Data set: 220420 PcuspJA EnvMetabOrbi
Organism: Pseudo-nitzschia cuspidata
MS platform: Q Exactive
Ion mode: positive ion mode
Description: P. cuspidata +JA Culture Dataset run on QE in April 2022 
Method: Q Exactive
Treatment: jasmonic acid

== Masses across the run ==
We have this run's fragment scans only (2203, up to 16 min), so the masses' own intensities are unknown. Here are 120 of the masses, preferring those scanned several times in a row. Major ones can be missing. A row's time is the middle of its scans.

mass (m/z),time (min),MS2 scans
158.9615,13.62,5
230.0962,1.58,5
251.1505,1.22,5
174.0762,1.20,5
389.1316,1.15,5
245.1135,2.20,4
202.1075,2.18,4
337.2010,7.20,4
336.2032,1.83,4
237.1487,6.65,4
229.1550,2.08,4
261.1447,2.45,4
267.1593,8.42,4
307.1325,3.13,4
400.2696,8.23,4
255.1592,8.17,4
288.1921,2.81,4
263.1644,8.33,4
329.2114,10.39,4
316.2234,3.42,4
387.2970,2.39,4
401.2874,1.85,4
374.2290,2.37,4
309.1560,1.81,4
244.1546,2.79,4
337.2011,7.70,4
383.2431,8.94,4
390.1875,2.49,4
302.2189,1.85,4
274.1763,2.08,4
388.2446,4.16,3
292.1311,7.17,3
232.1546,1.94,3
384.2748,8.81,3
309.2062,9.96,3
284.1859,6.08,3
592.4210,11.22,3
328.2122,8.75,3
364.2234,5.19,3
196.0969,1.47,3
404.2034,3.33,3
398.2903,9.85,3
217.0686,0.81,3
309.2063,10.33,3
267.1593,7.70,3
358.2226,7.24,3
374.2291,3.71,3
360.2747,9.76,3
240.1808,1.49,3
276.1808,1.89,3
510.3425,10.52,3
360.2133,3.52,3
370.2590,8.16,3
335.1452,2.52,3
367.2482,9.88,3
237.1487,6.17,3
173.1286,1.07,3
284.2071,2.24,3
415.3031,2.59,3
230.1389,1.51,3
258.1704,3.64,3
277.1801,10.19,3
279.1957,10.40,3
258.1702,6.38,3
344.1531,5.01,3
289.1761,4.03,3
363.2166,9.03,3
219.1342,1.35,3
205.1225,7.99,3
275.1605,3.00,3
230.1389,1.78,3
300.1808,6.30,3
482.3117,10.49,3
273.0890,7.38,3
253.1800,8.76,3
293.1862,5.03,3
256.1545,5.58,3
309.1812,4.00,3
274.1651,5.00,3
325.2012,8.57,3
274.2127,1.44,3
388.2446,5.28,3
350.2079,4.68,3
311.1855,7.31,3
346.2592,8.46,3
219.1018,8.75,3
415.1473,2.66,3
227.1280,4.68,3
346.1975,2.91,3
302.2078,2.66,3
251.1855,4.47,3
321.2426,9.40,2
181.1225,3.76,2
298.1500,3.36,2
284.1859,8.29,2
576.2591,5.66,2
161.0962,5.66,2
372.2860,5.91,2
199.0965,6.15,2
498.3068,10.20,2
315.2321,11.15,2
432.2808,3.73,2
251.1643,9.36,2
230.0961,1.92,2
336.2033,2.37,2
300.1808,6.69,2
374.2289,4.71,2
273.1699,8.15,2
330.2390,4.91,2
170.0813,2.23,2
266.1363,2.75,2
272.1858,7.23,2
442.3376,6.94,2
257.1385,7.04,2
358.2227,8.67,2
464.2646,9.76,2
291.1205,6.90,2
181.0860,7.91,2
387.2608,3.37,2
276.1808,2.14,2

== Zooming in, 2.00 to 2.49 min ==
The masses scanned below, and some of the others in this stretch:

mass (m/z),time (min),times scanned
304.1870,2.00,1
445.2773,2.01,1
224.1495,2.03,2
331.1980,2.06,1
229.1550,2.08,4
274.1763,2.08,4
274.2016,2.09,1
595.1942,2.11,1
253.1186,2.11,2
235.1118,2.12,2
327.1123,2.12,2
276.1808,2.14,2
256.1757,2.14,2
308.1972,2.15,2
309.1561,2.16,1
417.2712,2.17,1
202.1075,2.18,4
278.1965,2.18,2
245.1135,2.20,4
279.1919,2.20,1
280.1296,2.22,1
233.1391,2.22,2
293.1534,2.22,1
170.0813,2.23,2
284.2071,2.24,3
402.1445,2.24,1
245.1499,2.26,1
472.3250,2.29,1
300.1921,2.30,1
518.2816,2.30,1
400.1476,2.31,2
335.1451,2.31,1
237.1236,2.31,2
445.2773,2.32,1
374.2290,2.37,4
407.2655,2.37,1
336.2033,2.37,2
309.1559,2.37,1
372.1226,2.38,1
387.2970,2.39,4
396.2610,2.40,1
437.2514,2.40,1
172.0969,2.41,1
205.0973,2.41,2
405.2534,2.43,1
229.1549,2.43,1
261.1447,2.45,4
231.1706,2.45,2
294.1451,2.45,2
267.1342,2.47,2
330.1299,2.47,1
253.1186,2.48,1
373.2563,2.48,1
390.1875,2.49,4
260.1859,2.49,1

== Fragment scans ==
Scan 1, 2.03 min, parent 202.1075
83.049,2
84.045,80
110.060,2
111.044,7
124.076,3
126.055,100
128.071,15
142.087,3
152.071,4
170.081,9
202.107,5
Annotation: The ion is C9H16NO4+.
Annotated peaks: 84.045 C4H6NO+; 111.044 C6H7O2+; 126.055 C6H8NO2+; 128.071 C6H10NO2+; 170.081 C8H12NO3+; 202.107 C9H16NO4+ (precursor)

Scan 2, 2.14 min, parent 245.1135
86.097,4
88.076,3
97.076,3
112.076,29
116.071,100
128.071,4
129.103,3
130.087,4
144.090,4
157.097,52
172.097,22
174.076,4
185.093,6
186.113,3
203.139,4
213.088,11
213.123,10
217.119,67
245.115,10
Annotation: Likely formula C10H16N2O5 ([M+H]+, ion C10H17N2O5+). Likely class: Carboxylic acids and derivatives.
Annotated peaks: 112.076 C6H10NO+; 116.071 C5H10NO2+; 128.071 C6H10NO2+; 157.097 C7H13N2O2+; 172.097 C8H14NO3+; 185.093 C8H13N2O3+; 213.088 C9H13N2O4+; 217.119 C9H17N2O4+; 245.115 C10H17N2O5+ (precursor)

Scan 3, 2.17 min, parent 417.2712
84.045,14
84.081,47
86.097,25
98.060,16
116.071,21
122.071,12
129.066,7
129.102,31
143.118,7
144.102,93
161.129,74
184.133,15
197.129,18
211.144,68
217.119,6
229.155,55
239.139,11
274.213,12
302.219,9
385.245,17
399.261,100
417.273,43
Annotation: Likely formula C19H36N4O6 ([M+H]+, ion C19H37N4O6+).
Annotated peaks: 84.045 C4H6NO+; 84.081 C5H10N+; 86.097 C5H12N+; 98.060 C5H8NO+; 116.071 C5H10NO2+; 122.071 C6H8N3+; 129.066 C5H9N2O2+; 129.102 C6H13N2O+; 143.118 C7H15N2O+; 144.102 C7H14NO2+; 161.129 C7H17N2O2+; 184.133 C10H18NO2+; 197.129 C10H17N2O2+; 211.144 C11H19N2O2+; 217.119 C9H17N2O4+; 229.155 C11H21N2O3+; 239.139 C12H19N2O3+; 274.213 C13H28N3O3+; 385.245 C18H33N4O5+; 399.261 C19H35N4O5+; 417.273 C19H37N4O6+ (precursor)

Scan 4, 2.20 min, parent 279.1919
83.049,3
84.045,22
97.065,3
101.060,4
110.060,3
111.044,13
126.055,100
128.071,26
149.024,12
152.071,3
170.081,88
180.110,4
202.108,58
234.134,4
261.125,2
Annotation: Candidate ion formulas, none certain: C12H27N2O5+, score 0.15. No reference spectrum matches.

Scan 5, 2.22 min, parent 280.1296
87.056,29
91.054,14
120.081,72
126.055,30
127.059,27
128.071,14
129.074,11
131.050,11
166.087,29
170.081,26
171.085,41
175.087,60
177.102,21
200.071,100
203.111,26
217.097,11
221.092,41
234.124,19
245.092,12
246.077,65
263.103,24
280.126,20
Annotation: Formula C13H17N3O4, ion [M+H]+. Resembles asparaginyl-phenylalanine (NC(=O)CC(N)C(=O)NC(Cc1ccccc1)C(=O)O) but not peak for peak; possibly an isomer. Belongs to Carboxylic acids and derivatives.
Annotated peaks: 87.056 C3H7N2O+; 91.054 C7H7+; 120.081 C8H10N+; 128.071 C6H10NO2+; 131.050 C9H7O+; 166.087 C9H12NO2+; 175.087 C10H11N2O+; 177.102 C10H13N2O+; 200.071 C12H10NO2+; 217.097 C12H13N2O2+; 221.092 C11H13N2O3+; 234.124 C12H16N3O2+; 245.092 C13H13N2O3+; 263.103 C13H15N2O4+; 280.126 C13H18N3O4+ (precursor)

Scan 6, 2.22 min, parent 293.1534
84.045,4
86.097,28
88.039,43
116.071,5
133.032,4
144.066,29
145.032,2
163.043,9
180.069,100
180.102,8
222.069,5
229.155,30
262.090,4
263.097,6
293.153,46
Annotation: Likely formula C12H24N2O4S ([M+H]+, ion C12H25N2O4S+). Likely class: Carboxylic acids and derivatives.
Annotated peaks: 84.045 C4H6NO+; 86.097 C5H12N+; 88.039 C3H6NO2+; 116.071 C5H10NO2+; 133.032 C5H9O2S+; 144.066 C6H10NO3+; 163.043 C6H11O3S+; 180.069 C6H14NO3S+; 180.102 C10H14NO2+; 229.155 C11H21N2O3+; 293.153 C12H25N2O4S+ (precursor)

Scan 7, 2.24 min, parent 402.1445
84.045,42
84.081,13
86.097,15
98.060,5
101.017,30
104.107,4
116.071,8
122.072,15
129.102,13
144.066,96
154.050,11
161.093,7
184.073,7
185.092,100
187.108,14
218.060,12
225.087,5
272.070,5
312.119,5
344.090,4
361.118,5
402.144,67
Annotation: Low-mass fragments fit 161.093 C6H13N2O3+, 154.050 C7H8NO3+, 144.066 C6H10NO3+, 129.102 C6H13N2O+, 122.072 C6H8N3+, 116.071 C5H10NO2+, 98.060 C5H8NO+, 86.097 C5H12N+, 84.081 C5H10N+, 84.045 C4H6NO+. Candidate ion formulas, none certain: C15H24N5O6S+, score 0.17; C23H20N3O4+, score 0.10. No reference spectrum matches.

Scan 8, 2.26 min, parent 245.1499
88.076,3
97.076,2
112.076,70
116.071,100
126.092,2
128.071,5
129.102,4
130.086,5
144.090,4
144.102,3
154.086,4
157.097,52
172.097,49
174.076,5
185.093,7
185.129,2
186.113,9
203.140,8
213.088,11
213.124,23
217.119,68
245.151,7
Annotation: Likely formula C11H20N2O4 ([M+H]+, ion C11H21N2O4+). Likely class: Carboxylic acids and derivatives.
Annotated peaks: 112.076 C6H10NO+; 116.071 C5H10NO2+; 128.071 C6H10NO2+; 129.102 C6H13N2O+; 130.086 C6H12NO2+; 154.086 C8H12NO2+; 157.097 C7H13N2O2+; 172.097 C8H14NO3+; 174.076 C7H12NO4+; 185.093 C8H13N2O3+; 186.113 C9H16NO3+; 203.140 C9H19N2O3+; 213.124 C10H17N2O3+; 217.119 C9H17N2O4+; 245.151 C11H21N2O4+ (precursor)

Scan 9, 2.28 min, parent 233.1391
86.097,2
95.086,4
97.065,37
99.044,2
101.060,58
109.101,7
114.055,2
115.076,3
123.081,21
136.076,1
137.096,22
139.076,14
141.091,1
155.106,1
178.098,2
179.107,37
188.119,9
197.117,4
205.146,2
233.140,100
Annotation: Losses from the precursor: 3 H2O to 179.107. Candidate ion formulas, none certain: C11H21O5+, score 0.64. The first would be C11H20O5 as [M+H]+. Assuming C11H21O5+: fragments: 197.117 C11H17O3+, 179.107 C11H15O2+, 139.076 C8H11O2+, 137.096 C9H13O+, 115.076 C6H11O2+, 109.101 C8H13+, 101.060 C5H9O2+, 97.065 C6H9O+, 95.086 C7H11+. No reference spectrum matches.

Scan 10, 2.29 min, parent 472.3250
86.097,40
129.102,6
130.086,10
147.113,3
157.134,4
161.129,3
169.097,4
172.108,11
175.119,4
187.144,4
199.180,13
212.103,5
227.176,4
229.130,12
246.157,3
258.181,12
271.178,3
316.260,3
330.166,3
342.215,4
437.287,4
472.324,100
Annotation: Low-mass fragments fit 172.108 C7H14N3O2+, 169.097 C8H13N2O2+, 161.129 C7H17N2O2+, 157.134 C8H17N2O+, 147.113 C6H15N2O2+, 130.086 C6H12NO2+, 129.102 C6H13N2O+, 86.097 C5H12N+. Formula: undetermined. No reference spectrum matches.

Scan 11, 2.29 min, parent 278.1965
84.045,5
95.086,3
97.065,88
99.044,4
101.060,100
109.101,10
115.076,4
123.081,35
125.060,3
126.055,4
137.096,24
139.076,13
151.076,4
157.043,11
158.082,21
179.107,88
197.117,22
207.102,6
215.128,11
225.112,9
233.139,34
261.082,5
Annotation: Likely formula C13H24O5 ([M+NH4]+, ion C13H28NO5+).
Annotated peaks: 97.065 C6H9O+; 101.060 C5H9O2+; 109.101 C8H13+; 137.096 C9H13O+; 139.076 C8H11O2+; 151.076 C9H11O2+; 179.107 C11H15O2+; 197.117 C11H17O3+; 215.128 C11H19O4+; 233.139 C11H21O5+

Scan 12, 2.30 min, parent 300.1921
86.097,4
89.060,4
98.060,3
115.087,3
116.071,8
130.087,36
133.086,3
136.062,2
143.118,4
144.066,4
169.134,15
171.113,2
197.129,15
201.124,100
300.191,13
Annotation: Likely formula C14H25N3O4 ([M+H]+, ion C14H26N3O4+).
Annotated peaks: 86.097 C5H12N+; 116.071 C5H10NO2+; 130.087 C6H12NO2+; 144.066 C6H10NO3+; 169.134 C9H17N2O+; 197.129 C10H17N2O2+; 201.124 C9H17N2O3+; 300.191 C14H26N3O4+ (precursor)

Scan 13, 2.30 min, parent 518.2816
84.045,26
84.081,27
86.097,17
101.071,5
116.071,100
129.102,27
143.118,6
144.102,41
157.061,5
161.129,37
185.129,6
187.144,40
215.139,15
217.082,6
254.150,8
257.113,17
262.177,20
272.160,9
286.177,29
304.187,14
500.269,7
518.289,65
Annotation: Low-mass fragments fit 161.129 C7H17N2O2+, 157.061 C6H9N2O3+, 144.102 C7H14NO2+, 143.118 C7H15N2O+, 129.102 C6H13N2O+, 116.071 C5H10NO2+, 101.071 C4H9N2O+, 86.097 C5H12N+, 84.081 C5H10N+, 84.045 C4H6NO+. Candidate ion formulas, none certain: C22H40N5O9+, score 0.23. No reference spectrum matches.

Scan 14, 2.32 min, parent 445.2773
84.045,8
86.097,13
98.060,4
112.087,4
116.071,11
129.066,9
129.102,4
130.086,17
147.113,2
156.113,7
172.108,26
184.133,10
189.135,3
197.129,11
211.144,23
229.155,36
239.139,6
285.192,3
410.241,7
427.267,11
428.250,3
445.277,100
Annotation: Likely formula C19H36N6O6 ([M+H]+, ion C19H37N6O6+).
Annotated peaks: 84.045 C4H6NO+; 86.097 C5H12N+; 98.060 C5H8NO+; 112.087 C5H10N3+; 116.071 C5H10NO2+; 129.066 C5H9N2O2+; 129.102 C6H13N2O+; 130.086 C6H12NO2+; 147.113 C6H15N2O2+; 156.113 C7H14N3O+; 172.108 C7H14N3O2+; 184.133 C10H18NO2+; 189.135 C7H17N4O2+; 197.129 C10H17N2O2+; 211.144 C11H19N2O2+; 229.155 C11H21N2O3+; 239.139 C12H19N2O3+; 285.192 C13H25N4O3+; 410.241 C19H32N5O5+; 427.267 C19H35N6O5+; 428.250 C19H34N5O6+; 445.277 C19H37N6O6+ (precursor)

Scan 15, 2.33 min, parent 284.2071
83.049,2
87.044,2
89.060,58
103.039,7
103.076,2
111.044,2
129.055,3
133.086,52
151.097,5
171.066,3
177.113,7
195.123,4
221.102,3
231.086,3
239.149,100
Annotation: [M+NH4]+ of C12H26O6; best candidate, uncertain: 3,6,9,12,15-Pentaoxaheptadecan-1-ol, CCOCCOCCOCCOCCOCCO. Likely class: Organooxygen compounds.
Annotated peaks: 89.060 C4H9O2+; 103.039 C4H7O3+; 151.097 C6H15O4+; 195.123 C8H19O5+; 239.149 C10H23O6+
Structure candidates for C12H26O6 [M+NH4]+, most likely first: 3,6,9,12,15-Pentaoxaheptadecan-1-ol, CCOCCOCCOCCOCCOCCO, p=0.54; something else, p=0.46

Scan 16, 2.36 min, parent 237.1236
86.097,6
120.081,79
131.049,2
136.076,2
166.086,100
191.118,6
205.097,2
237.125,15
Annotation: Likely formula C12H16N2O3 ([M+H]+, ion C12H17N2O3+). Likely class: Carboxylic acids and derivatives.
Annotated peaks: 86.097 C5H12N+; 120.081 C8H10N+; 166.086 C9H12NO2+; 191.118 C11H15N2O+; 237.125 C12H17N2O3+ (precursor)
Structure candidates for C12H16N2O3 [M+H]+, most likely first: Ala-phe, CC(N)C(=O)NC(Cc1ccccc1)C(=O)O, p=0.31; something else, p=0.69

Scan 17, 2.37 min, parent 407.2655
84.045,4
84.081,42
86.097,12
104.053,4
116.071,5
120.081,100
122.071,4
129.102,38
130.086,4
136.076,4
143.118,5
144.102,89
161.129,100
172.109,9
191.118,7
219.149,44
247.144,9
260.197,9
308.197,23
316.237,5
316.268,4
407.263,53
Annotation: Likely formula C21H34N4O4 ([M+H]+, ion C21H35N4O4+). Likely class: Polypeptides.
Annotated peaks: 84.081 C5H10N+; 86.097 C5H12N+; 116.071 C5H10NO2+; 120.081 C8H10N+; 122.071 C6H8N3+; 129.102 C6H13N2O+; 130.086 C6H12NO2+; 136.076 C8H10NO+; 143.118 C7H15N2O+; 144.102 C7H14NO2+; 161.129 C7H17N2O2+; 172.109 C7H14N3O2+; 191.118 C11H15N2O+; 219.149 C13H19N2O+; 247.144 C14H19N2O2+; 260.197 C12H26N3O3+; 308.197 C16H26N3O3+; 407.263 C21H35N4O4+ (precursor)
Structure candidates for C21H34N4O4 [M+H]+, most likely first: COC(=O)C(CCCCN)NC(=O)C(NC(=O)C(N)Cc1ccccc1)C(C)C (in silico), p=0.12; something else, p=0.88

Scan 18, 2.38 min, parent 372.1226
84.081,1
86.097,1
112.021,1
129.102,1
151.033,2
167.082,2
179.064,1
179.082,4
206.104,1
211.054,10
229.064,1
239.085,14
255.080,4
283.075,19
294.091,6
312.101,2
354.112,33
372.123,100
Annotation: Likely formula C15H21N3O6S ([M+H]+, ion C15H22N3O6S+).
Annotated peaks: 84.081 C5H10N+; 151.033 C7H7N2S+; 167.082 C8H11N2O2+; 179.082 C9H11N2O2+; 211.054 C9H11N2O2S+; 239.085 C11H15N2O2S+; 255.080 C11H15N2O3S+; 283.075 C12H15N2O4S+; 294.091 C13H16N3O3S+; 312.101 C13H18N3O4S+; 354.112 C15H20N3O5S+; 372.123 C15H22N3O6S+ (precursor)

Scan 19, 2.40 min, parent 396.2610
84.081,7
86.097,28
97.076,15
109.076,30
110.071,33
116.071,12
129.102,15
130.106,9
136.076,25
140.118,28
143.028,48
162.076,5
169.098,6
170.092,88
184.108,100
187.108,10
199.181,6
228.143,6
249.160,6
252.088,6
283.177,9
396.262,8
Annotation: Low-mass fragments fit 170.092 C7H12N3O2+, 169.098 C8H13N2O2+, 140.118 C7H14N3+, 136.076 C8H10NO+, 129.102 C6H13N2O+, 116.071 C5H10NO2+, 110.071 C5H8N3+, 109.076 C6H9N2+, 97.076 C5H9N2+, 86.097 C5H12N+, 84.081 C5H10N+. Formula: undetermined. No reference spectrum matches.

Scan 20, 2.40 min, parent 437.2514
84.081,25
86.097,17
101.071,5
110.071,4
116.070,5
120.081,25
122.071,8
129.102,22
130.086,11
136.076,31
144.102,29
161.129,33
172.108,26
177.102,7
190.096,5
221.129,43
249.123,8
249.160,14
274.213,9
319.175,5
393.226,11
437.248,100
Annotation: Low-mass fragments fit 172.108 C7H14N3O2+, 161.129 C7H17N2O2+, 144.102 C7H14NO2+, 136.076 C8H10NO+, 130.086 C6H12NO2+, 129.102 C6H13N2O+, 122.071 C6H8N3+, 120.081 C8H10N+, 110.071 C5H8N3+, 86.097 C5H12N+, 84.081 C5H10N+. Formula: undetermined. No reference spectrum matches.

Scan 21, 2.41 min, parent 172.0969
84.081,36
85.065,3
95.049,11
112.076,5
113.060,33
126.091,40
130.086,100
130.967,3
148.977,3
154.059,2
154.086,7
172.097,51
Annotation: The ion is C8H14NO3+.
Annotated peaks: 84.081 C5H10N+; 95.049 C6H7O+; 112.076 C6H10NO+; 113.060 C6H9O2+; 126.091 C7H12NO+; 130.086 C6H12NO2+; 154.086 C8H12NO2+; 172.097 C8H14NO3+ (precursor)

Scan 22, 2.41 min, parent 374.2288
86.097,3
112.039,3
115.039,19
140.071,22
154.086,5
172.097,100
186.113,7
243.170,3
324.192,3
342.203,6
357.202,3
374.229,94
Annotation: Likely formula C17H31N3O6 ([M+H]+, ion C17H32N3O6+). Likely class: Carboxylic acids and derivatives.
Annotated peaks: 115.039 C5H7O3+; 140.071 C7H10NO2+; 154.086 C8H12NO2+; 172.097 C8H14NO3+; 186.113 C9H16NO3+; 342.203 C16H28N3O5+; 374.229 C17H32N3O6+ (precursor)
Structure candidates for C17H31N3O6 [M+H]+, most likely first: COC(=O)CCC(=O)NCCCCNCCCNC(=O)CCC(=O)OC (in silico), p=0.21; something else, p=0.79

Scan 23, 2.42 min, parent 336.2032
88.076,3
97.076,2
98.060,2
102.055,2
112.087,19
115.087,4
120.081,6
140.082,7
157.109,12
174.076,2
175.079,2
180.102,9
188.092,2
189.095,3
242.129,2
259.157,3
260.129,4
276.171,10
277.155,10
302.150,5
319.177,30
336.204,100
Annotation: Likely formula C16H25N5O3 ([M+H]+, ion C16H26N5O3+). Likely class: Carboxylic acids and derivatives.
Annotated peaks: 88.076 C4H10NO+; 97.076 C5H9N2+; 98.060 C5H8NO+; 102.055 C4H8NO2+; 112.087 C5H10N3+; 115.087 C5H11N2O+; 120.081 C8H10N+; 140.082 C6H10N3O+; 157.109 C6H13N4O+; 180.102 C10H14NO2+; 242.129 C14H16N3O+; 276.171 C15H22N3O2+; 277.155 C15H21N2O3+; 319.177 C16H23N4O3+; 336.204 C16H26N5O3+ (precursor)

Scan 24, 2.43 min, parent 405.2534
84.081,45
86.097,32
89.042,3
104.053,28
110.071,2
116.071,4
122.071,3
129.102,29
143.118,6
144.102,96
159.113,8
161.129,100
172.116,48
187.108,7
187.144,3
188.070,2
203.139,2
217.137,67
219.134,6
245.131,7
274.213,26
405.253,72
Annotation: Likely formula C18H36N4O4S ([M+H]+, ion C18H37N4O4S+). Likely class: Polypeptides.
Annotated peaks: 84.081 C5H10N+; 86.097 C5H12N+; 104.053 C4H10NS+; 116.071 C5H10NO2+; 129.102 C6H13N2O+; 143.118 C7H15N2O+; 144.102 C7H14NO2+; 159.113 C7H15N2O2+; 161.129 C7H17N2O2+; 172.116 C9H18NS+; 187.108 C8H15N2O3+; 217.137 C10H21N2OS+; 219.134 C9H19N2O4+; 245.131 C11H21N2O2S+; 274.213 C13H28N3O3+; 405.253 C18H37N4O4S+ (precursor)

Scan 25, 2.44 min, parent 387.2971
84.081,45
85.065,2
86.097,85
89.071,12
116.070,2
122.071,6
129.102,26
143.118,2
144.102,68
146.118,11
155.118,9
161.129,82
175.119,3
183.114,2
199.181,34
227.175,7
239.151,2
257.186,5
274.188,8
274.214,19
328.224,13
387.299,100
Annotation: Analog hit: isoleucylisoleucyllysine | CCC(C)C(N)C(=O)NC(C(=O)NC(CCCCN)C(=O)O)C(C)CC | [M+H]+ | delta +14.0157 | +CH2. (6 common, 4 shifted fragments) So [M+H]+ of C19H38N4O4. Likely change: one more CH2 (methylated form or homolog). The link is tentative.
Annotated peaks: 84.081 C5H10N+; 86.097 C5H12N+; 116.070 C5H10NO2+; 129.102 C6H13N2O+; 143.118 C7H15N2O+; 144.102 C7H14NO2+; 161.129 C7H17N2O2+; 183.114 C9H15N2O2+; 199.181 C11H23N2O+; 227.175 C12H23N2O2+; 387.299 C19H39N4O4+ (precursor)

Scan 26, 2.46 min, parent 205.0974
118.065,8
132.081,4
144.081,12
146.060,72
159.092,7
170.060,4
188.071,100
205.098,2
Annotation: C11H12N2O2, seen as [M+H]+. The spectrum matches Tryptophan, NC(Cc1c[nH]c2ccccc12)C(=O)O (MSI level 2). Ambiguous: O=C(O)CNCc1c[nH]c2ccccc12 fits too. (Organoheterocyclic compounds / Indoles and derivatives).
Annotated peaks: 118.065 C8H8N+; 132.081 C9H10N+; 144.081 C10H10N+; 146.060 C9H8NO+; 159.092 C10H11N2+; 170.060 C11H8NO+; 188.071 C11H10NO2+; 205.098 C11H13N2O2+ (precursor)

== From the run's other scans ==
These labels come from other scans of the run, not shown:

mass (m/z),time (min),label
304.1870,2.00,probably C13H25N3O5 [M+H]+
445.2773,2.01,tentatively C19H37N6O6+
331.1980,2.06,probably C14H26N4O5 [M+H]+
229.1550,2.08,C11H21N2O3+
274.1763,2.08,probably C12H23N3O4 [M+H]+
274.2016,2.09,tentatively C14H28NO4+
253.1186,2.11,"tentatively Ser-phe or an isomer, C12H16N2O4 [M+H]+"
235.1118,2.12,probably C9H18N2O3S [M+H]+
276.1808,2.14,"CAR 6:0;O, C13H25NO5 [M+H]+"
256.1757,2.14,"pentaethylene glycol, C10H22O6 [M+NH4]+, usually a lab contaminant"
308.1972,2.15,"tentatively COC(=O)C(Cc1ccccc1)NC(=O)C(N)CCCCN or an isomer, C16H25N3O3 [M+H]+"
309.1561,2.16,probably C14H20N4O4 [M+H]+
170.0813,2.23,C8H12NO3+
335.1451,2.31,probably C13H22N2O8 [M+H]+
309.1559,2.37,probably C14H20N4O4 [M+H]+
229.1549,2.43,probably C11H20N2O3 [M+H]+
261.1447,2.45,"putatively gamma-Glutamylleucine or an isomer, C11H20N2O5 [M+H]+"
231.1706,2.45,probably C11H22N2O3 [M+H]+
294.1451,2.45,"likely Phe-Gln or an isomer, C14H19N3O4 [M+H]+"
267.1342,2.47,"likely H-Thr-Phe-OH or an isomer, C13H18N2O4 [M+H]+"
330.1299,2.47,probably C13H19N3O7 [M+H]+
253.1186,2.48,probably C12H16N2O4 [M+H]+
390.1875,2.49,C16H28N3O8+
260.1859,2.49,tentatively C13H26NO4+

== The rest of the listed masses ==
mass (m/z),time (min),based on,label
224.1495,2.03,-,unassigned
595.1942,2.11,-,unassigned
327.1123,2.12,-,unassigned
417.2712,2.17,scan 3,probably C19H36N4O6 [M+H]+
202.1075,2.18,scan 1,C9H16NO4+
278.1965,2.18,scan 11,probably C13H24O5 [M+NH4]+
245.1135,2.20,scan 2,probably C10H16N2O5 [M+H]+
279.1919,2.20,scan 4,unassigned
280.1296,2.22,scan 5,"tentatively asparaginyl-phenylalanine or an isomer, C13H17N3O4 [M+H]+"
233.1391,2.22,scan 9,unassigned
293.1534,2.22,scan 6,probably C12H24N2O4S [M+H]+
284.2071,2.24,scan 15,"tentatively 3,6,9,12,15-Pentaoxaheptadecan-1-ol, C12H26O6 [M+NH4]+, usually a lab contaminant"
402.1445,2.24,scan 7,unassigned
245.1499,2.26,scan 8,probably C11H20N2O4 [M+H]+
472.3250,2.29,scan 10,unassigned
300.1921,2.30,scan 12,probably C14H25N3O4 [M+H]+
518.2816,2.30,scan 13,unassigned
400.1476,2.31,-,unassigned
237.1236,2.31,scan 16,probably C12H16N2O3 [M+H]+
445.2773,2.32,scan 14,probably C19H36N6O6 [M+H]+
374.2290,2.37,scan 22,probably C17H31N3O6 [M+H]+
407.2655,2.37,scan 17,probably C21H34N4O4 [M+H]+
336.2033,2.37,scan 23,probably C16H25N5O3 [M+H]+
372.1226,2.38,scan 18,probably C15H21N3O6S [M+H]+
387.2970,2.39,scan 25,probably C19H38N4O4 [M+H]+
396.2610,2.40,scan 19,unassigned
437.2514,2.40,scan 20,unassigned
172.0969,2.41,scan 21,C8H14NO3+
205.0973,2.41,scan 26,"putatively Tryptophan or an isomer, C11H12N2O2 [M+H]+"
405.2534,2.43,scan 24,probably C18H36N4O4S [M+H]+
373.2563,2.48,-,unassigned